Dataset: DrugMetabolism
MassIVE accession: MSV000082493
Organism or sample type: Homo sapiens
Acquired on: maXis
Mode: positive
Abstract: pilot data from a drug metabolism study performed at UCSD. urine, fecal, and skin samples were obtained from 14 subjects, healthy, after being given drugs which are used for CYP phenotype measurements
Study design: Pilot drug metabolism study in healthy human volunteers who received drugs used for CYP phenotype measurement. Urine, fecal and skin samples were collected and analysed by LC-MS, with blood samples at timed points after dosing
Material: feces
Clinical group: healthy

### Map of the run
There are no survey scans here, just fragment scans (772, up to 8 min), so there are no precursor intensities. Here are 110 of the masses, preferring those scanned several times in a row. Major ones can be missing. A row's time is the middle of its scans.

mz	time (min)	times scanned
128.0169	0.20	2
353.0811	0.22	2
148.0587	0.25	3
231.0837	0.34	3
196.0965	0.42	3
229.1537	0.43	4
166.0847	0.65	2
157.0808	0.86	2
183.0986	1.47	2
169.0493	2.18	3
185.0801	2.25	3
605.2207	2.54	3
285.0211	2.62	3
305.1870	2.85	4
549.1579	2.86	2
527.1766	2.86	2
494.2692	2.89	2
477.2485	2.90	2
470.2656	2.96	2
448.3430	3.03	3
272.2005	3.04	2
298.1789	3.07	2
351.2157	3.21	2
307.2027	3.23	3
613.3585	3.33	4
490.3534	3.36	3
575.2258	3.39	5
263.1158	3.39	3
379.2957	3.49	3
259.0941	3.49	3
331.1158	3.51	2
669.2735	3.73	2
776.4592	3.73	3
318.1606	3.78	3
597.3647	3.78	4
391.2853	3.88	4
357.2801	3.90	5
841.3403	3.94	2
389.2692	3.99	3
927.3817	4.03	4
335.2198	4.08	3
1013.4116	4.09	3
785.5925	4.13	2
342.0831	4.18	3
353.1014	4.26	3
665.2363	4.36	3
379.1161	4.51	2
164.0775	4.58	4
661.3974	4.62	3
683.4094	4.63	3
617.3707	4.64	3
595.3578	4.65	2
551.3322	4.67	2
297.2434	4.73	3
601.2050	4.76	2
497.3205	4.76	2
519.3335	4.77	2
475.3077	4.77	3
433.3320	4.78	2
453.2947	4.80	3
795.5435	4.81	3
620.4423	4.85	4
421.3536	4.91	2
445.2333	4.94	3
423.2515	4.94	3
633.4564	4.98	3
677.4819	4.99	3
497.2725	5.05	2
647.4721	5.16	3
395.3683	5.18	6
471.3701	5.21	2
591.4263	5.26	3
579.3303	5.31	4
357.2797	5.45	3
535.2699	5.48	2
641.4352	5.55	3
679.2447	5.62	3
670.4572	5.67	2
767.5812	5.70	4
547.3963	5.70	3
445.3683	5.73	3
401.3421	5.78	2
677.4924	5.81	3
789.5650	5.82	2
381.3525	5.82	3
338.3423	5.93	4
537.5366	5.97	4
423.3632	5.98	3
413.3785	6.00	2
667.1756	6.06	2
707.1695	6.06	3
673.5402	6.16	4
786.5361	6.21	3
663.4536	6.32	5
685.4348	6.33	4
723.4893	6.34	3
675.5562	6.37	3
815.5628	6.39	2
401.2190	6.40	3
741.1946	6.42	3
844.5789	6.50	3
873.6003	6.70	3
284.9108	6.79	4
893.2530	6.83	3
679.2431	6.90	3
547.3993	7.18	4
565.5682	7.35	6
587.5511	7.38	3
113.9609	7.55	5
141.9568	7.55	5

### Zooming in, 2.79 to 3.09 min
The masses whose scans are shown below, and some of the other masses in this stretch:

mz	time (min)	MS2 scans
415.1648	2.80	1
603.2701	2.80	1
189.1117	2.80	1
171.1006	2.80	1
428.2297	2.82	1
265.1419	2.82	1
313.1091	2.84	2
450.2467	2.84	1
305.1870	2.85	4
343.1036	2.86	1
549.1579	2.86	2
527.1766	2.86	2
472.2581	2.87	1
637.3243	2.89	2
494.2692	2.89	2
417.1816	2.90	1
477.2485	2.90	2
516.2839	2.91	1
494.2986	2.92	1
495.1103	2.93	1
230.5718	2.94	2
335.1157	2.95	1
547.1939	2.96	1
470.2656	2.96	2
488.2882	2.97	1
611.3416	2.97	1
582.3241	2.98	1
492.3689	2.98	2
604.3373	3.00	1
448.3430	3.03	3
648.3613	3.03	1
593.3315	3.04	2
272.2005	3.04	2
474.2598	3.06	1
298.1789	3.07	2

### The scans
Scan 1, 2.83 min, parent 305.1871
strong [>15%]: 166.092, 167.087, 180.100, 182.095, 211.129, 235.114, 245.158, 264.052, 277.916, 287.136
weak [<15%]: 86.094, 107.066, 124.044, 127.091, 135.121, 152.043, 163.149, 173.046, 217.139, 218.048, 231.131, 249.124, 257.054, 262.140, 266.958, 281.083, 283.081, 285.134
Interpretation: Ion formula C17H25N2O3+; adduct and structure open. This scan alone may not settle the call. Some main peaks are unassigned, so the spectrum may be mixed.

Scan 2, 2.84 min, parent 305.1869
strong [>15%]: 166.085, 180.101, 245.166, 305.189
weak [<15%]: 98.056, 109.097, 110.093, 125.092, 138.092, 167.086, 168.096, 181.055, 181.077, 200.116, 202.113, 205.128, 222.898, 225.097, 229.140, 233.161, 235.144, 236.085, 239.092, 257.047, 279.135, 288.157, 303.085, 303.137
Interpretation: Neutral losses: C2H4O2 to 245.166. Formula candidates: C17H25N2O3+ 0.67. If right, neutral C17H24N2O3, [M+H]+. If C17H25N2O3+: assigned ions: 288.157 C17H22NO3+, 245.166 C15H21N2O+, 235.144 C13H19N2O2+, 180.101 C10H14NO2+, 166.085 C9H12NO2+, 138.092 C8H12NO+.

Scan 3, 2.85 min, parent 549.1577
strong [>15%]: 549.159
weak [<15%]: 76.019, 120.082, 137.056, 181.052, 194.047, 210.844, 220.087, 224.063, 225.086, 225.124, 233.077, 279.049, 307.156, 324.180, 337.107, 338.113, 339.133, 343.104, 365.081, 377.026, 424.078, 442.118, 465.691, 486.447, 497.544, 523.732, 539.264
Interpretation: Ion formula probably C24H30NaO13+. Another ion of the same compound would help confirm this.
Peak assignments: 549.159 precursor; 365.081 C15H18NaO9+ loss of C9H12O4; 343.104 C15H19O9+; 279.049 C13H11O7+; 233.077 C11H14NaO4+; 225.124 C14H18NaO+; 225.086 C13H14NaO2+; 137.056 C6H10NaO2+

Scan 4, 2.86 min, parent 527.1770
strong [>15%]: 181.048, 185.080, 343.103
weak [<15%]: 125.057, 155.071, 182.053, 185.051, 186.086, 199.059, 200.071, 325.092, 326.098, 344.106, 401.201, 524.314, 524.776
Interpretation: Tentatively COc1cc(C(=O)OCC2OC(Oc3cc(OC)c(OC)c(OC)c3)C(O)C(O)C2O)cc(OC)c1O or a related isomer (C24H30O13, [M+H]+). Likely class: Tannins.
Peak assignments: 343.103 C15H19O9+ loss of C9H12O4; 325.092 C15H17O8+; 199.059 C9H11O5+; 185.080 C9H13O4+; 181.048 C9H9O4+
Chance of each structure for C24H30O13 [M+H]+: COc1cc(C(=O)OCC2OC(Oc3cc(OC)c(OC)c(OC)c3)C(O)C(O)C2O)cc(OC)c1O 12%; COc1cc(OC)c(OC2OC(COC(=O)c3cc(OC)c(O)c(OC)c3)C(O)C(O)C2O)c(OC)c1 (in silico) 4%; none of these 84%

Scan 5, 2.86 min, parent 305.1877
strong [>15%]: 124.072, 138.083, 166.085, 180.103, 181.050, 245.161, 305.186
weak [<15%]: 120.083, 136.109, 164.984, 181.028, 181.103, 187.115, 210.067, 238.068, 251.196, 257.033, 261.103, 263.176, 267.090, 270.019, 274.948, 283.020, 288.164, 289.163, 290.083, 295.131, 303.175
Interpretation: Ion formula C17H25N2O3+; adduct and structure open. This scan alone may not settle the call.

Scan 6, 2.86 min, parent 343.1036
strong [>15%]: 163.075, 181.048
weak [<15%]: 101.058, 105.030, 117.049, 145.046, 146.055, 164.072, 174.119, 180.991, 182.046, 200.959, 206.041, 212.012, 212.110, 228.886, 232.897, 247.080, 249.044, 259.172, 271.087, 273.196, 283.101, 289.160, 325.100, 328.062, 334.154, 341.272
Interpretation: C15H19O9+; most likely C15H20O10 as [M+H-H2O]+. No structure assigned. This scan alone may not settle the call.
Peak assignments: 247.080 C10H15O7+ loss of C5H4O2; 181.048 C9H9O4+ loss of C6H10O5; 163.075 C10H11O2+ loss of C5H8O7; 101.058 C5H9O2+
Chance of each structure: COc1cc(C(=O)OCC2OC(O)C(O)C(O)C2O)cc(OC)c1O as [M+H-H2O]+ 43%; COc1cc2cc(OC)c1OC1OC(COC2=O)C(O)C(O)C1O as [M+H]+ 4%; COc1cc(C(=O)OC2C(O)OC(CO)C(O)C2O)cc(OC)c1O as [M+H-H2O]+ 4%; COc1cc(C(=O)OCC(O)C(O)C(O)C(O)C=O)cc(OC)c1O as [M+H-H2O]+ (in silico) 3%; none of these 46%

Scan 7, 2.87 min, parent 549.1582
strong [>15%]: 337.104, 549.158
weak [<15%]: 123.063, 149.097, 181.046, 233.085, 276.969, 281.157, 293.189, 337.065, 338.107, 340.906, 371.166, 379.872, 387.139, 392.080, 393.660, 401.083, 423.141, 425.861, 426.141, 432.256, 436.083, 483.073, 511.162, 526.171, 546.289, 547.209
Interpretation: Comes out with scan 4, and together they fit one molecule, C24H30O13, as [M+H]+ there and [M+Na]+ here. That would make the ion C24H30NaO13+.
Peak assignments: 549.158 precursor; 401.083 C18H18NaO9+ loss of C6H12O4; 337.104 C18H18NaO5+; 337.065 C17H14NaO6+; 281.157 C12H25O7+; 181.046 C7H10NaO4+

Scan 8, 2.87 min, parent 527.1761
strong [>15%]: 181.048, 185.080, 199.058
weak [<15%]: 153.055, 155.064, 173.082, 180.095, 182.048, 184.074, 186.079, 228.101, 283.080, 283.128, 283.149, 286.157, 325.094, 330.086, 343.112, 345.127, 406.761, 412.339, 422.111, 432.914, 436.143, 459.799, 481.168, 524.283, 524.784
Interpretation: Tentatively COc1cc(C(=O)OCC2OC(Oc3cc(OC)c(OC)c(OC)c3)C(O)C(O)C2O)cc(OC)c1O or a related isomer (C24H30O13, [M+H]+). This scan alone may not settle the call.
Peak assignments: 283.080 C13H15O7+; 199.058 C9H11O5+; 185.080 C9H13O4+; 181.048 C9H9O4+; 153.055 C8H9O3+

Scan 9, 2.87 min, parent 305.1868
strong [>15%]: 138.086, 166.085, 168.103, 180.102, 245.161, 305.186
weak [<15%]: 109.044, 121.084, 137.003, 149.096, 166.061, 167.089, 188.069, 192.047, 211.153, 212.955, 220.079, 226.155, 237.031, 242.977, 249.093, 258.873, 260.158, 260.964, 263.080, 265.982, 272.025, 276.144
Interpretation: Ion formula C17H25N2O3+; adduct and structure open. This scan alone may not settle the call.
Peak assignments: 305.186 precursor; 188.069 C11H10NO2+ loss of C6H15NO; 180.102 C10H14NO2+ loss of C7H11NO; 166.085 C9H12NO2+ loss of C8H13NO; 149.096 C10H13O+ loss of C7H12N2O2; 121.084 C5H13O3+ loss of C12H12N2

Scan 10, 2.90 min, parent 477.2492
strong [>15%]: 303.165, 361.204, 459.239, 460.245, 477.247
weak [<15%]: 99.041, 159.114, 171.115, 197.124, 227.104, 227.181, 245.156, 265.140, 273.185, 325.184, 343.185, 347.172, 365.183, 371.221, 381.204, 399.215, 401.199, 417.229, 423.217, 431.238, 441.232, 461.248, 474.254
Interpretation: C26H37O8+; most likely C26H36O8 as [M+H]+. No structure assigned.
Peak assignments: 477.247 precursor; 459.239 C26H35O7+ loss of H2O; 431.238 C25H35O6+ loss of CH2O2; 423.217 C26H31O5+ loss of 3 H2O; 417.229 C24H33O6+ loss of C2H4O2; 399.215 C24H31O5+ loss of C2H6O3; 381.204 C24H29O4+; 371.221 C23H31O4+ loss of C3H6O4; 347.172 C16H27O8+ loss of C10H10; 325.184 C14H29O8+ loss of C12H8; 273.185 C18H25O2+; 265.140 C15H21O4+; 227.104 C15H15O2+; 171.115 C13H15+

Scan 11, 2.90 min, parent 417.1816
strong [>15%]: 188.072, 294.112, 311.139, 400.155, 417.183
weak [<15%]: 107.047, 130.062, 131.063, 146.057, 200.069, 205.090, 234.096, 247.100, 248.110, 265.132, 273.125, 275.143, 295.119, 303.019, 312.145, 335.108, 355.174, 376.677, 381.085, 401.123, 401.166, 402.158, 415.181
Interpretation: C25H25N2O4+; most likely C25H24N2O4 as [M+H]+. No structure assigned.
Peak assignments: 400.155 C25H22NO4+ loss of NH3; 335.108 C24H15O2+; 294.112 C18H16NO3+ loss of C7H9NO; 275.143 C20H19O+ loss of C5H6N2O3; 265.132 C17H17N2O+ loss of C8H8O3; 200.069 C12H10NO2+; 188.072 C11H10NO2+

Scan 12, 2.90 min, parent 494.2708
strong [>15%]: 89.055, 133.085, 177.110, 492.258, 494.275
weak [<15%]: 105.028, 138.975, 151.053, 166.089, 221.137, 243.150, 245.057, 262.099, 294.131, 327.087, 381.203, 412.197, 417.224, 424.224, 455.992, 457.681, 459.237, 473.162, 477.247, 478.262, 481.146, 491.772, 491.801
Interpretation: Ion formula probably C26H40NO8+. Another ion of the same compound would help confirm this.

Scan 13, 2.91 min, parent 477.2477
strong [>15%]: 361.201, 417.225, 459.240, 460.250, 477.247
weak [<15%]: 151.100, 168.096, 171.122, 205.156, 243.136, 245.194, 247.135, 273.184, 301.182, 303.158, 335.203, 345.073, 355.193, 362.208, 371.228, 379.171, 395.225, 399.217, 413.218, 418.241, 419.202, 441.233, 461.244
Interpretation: C26H37O8+; most likely C26H36O8 as [M+H]+. No structure assigned. This scan alone may not settle the call.
Peak assignments: 477.247 precursor; 459.240 C26H35O7+ loss of H2O; 419.202 C23H31O7+ loss of C3H6O; 417.225 C24H33O6+ loss of C2H4O2; 413.218 C21H33O8+ loss of C5H4; 399.217 C24H31O5+ loss of C2H6O3; 379.171 C20H27O7+ loss of C6H10O; 361.201 C21H29O5+ loss of C5H8O3; 303.158 C18H23O4+ loss of C8H14O4; 273.184 C18H25O2+; 243.136 C16H19O2+; 205.156 C14H21O+

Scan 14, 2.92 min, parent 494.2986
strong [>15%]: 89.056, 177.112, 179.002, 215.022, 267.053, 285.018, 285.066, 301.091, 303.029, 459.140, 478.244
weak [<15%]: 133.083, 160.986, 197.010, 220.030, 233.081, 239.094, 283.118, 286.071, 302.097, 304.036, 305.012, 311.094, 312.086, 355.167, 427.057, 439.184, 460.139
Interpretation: Ion formula probably C27H44NO5S+. This scan alone may not settle the call. Some main peaks are unassigned, so the spectrum may be mixed.

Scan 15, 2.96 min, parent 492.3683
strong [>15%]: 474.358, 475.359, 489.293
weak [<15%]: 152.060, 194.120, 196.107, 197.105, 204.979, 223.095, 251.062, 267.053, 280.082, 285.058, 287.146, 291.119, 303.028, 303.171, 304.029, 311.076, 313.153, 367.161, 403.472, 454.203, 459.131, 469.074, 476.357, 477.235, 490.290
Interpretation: Ion formula probably C29H50NO5+.
Peak assignments: 474.358 C29H48NO4+ loss of H2O

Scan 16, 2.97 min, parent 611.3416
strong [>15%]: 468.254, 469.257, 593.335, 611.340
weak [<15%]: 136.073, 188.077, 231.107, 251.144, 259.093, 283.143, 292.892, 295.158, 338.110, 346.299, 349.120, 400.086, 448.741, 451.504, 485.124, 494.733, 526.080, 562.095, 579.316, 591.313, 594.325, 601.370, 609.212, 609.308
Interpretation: C33H47N4O7+; most likely C33H46N4O7 as [M+H]+. No structure assigned. This scan alone may not settle the call.
Peak assignments: 593.335 C33H45N4O6+ loss of H2O; 579.316 C32H43N4O6+ loss of CH4O; 468.254 C31H34NO3+; 349.120 C20H17N2O4+; 295.158 C10H23N4O6+; 283.143 C17H19N2O2+; 251.144 C18H19O+; 231.107 C8H15N4O4+
Chance of each structure for C33H46N4O7 [M+H]+: CCC1C(C=C2NC(Cc3[nH]c(CC4NC(=O)C(C(C)O)=C4C)c(C)c3CCC(=O)O)=C(CCC(=O)O)C2C)NC(=O)C1C 6%; CC=C1C(O)NC(Cc2[nH]c(C=c3[nH]c(=C(O)C4NC(=O)C(C)C4CC)c(C)c3CCC(=O)O)c(CCC(=O)O)c2C)C1C 5%; none of these 89%

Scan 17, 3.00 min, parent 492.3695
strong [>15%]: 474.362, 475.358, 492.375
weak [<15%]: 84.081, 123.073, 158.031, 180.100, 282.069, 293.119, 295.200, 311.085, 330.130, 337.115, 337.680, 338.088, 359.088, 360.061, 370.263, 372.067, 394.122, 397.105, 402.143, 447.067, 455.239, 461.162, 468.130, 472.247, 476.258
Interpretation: Ion formula probably C29H50NO5+. This scan alone may not settle the call.

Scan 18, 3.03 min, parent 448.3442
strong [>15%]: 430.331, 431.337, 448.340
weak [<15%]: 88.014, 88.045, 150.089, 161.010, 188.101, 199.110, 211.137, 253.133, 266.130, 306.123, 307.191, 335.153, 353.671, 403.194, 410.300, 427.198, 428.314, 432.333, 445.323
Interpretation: Ion formula probably C27H46NO4+.
Peak assignments: 448.340 precursor; 430.331 C27H44NO3+ loss of H2O

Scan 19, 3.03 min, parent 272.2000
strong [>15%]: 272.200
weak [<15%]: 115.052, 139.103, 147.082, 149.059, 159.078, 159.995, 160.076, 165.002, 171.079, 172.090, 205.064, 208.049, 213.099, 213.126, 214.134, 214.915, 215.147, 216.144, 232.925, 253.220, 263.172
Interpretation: Tentatively Dextromethorphan, COc1ccc2c(c1)C13CCCCC1C(C2)N(C)CC3 or a related isomer (C18H25NO, [M+H]+).

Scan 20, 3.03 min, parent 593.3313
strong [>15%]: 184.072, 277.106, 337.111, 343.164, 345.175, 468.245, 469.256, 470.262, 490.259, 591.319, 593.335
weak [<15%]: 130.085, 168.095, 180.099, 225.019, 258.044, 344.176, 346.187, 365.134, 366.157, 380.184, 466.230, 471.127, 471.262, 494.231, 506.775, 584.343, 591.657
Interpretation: Appears at about the same time as scan 16, and the two masses fit one molecule, C33H46N4O7, as [M+H]+ there and [M+H-H2O]+ here. So this ion is probably C33H45N4O6+.
Peak assignments: 593.335 precursor; 490.259 C30H36NO5+ loss of C3H9N3O; 469.256 C28H37O6+ loss of C5H8N4; 468.245 C26H34N3O5+ loss of C7H11NO; 466.230 C26H32N3O5+ loss of C7H13NO; 380.184 C23H26NO4+; 365.134 C22H21O5+; 345.175 C14H25N4O6+; 344.176 C22H22N3O+; 337.111 C14H17N4O6+; 168.095 C4H14N3O4+; 130.085 C6H12NO2+
Chance of each structure for C33H44N4O6 [M+H]+: Urobilinogen, CCC1=C(C)C(Cc2[nH]c(Cc3[nH]c(CC4NC(=O)C(C)=C4CC)c(C)c3CCC(=O)O)c(CCC(=O)O)c2C)NC1=O 46%; none of these 54%

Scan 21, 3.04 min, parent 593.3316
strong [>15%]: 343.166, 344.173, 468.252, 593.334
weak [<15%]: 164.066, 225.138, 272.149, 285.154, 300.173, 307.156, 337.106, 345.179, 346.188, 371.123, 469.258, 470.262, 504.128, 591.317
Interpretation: Elutes with scan 16, and the two masses fit one molecule, C33H46N4O7, as [M+H]+ there and [M+H-H2O]+ here. That would make the ion C33H45N4O6+.
Peak assignments: 593.334 precursor; 469.258 C28H37O6+ loss of C5H8N4; 344.173 C22H22N3O+; 285.154 C12H21N4O4+
Chance of each structure for C33H44N4O6 [M+H]+: CCC1=C(C)C(=O)NC1CC1=NC(=Cc2[nH]c(CC3NC(=O)C(CC)C3C)c(C)c2CCC(=O)O)C(CCC(=O)O)=C1C (in silico) 12%; CCC=C(C)C(Cc1[nH]c(C=C2N=C(CC3NC(=O)C(C)=C3CC)C(C)=C2CCC(=O)O)c(CCC(=O)O)c1C)NC=O 4%; none of these 84%

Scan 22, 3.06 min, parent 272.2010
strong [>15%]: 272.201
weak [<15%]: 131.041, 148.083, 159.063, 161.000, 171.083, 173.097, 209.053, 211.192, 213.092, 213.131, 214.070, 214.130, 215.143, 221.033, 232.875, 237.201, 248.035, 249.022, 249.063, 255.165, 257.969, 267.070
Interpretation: Ion formula probably C18H26NO+.

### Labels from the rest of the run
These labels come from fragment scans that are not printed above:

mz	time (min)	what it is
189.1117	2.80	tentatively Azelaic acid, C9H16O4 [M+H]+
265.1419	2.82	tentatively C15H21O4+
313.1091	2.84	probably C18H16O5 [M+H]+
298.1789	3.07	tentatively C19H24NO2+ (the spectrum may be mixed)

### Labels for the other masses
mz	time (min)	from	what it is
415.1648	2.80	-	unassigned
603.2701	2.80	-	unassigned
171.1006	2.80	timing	probably [M+H-H2O]+ of the molecule that gives 189.1117 (tentatively Azelaic acid)
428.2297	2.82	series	likely an ethoxylated polymer, one of a series 44.026 Da apart in neutral mass
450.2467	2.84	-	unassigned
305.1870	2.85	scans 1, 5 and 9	probably C17H25N2O3+ (the spectrum may be mixed)
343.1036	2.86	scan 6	probably C15H20O10 [M+H-H2O]+
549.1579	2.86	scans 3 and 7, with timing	probably [M+Na]+ of the molecule that gives 527.1766 (C24H30O13)
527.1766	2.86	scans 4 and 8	tentatively COc1cc(C(=O)OCC2OC(Oc3cc(OC)c(OC)c(OC)c3)C(O)C(O)C2O)cc(OC)c1O or an isomer, C24H30O13 [M+H]+
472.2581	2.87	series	likely an ethoxylated polymer, one of a series 44.026 Da apart in neutral mass
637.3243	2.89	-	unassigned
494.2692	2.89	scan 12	tentatively C26H40NO8+
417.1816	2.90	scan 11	probably C25H24N2O4 [M+H]+
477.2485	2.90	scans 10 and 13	probably C26H36O8 [M+H]+
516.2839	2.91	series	likely an ethoxylated polymer, one of a series 44.026 Da apart in neutral mass
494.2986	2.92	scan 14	tentatively C27H44NO5S+ (the spectrum may be mixed)
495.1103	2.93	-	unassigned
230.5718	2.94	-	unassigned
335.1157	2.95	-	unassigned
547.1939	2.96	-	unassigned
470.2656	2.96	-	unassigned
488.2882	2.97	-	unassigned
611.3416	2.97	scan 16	probably C33H46N4O7 [M+H]+
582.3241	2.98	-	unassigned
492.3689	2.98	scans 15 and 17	tentatively C29H50NO5+
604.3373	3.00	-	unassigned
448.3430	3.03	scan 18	tentatively C27H46NO4+
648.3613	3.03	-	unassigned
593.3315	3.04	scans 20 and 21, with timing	probably [M+H-H2O]+ of the molecule that gives 611.3416 (C33H46N4O7)
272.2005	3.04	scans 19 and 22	tentatively Dextromethorphan or an isomer, C18H25NO [M+H]+
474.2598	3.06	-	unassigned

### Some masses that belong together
- At 2.80 min, 2 masses probably come from one molecule, tentatively Azelaic acid (C9H16O4): 189.1117 [M+H]+ and 171.1006 [M+H-H2O]+.
- At 2.86 min, 2 masses probably come from one molecule, tentatively COc1cc(C(=O)OCC2OC(Oc3cc(OC)c(OC)c(OC)c3)C(O)C(O)C2O)cc(OC)c1O or an isomer (C24H30O13): 527.1766 [M+H]+ and 549.1579 [M+Na]+.
- At 2.97 min, 2 masses probably come from one molecule, C33H46N4O7: 611.3416 [M+H]+ and 593.3315 [M+H-H2O]+.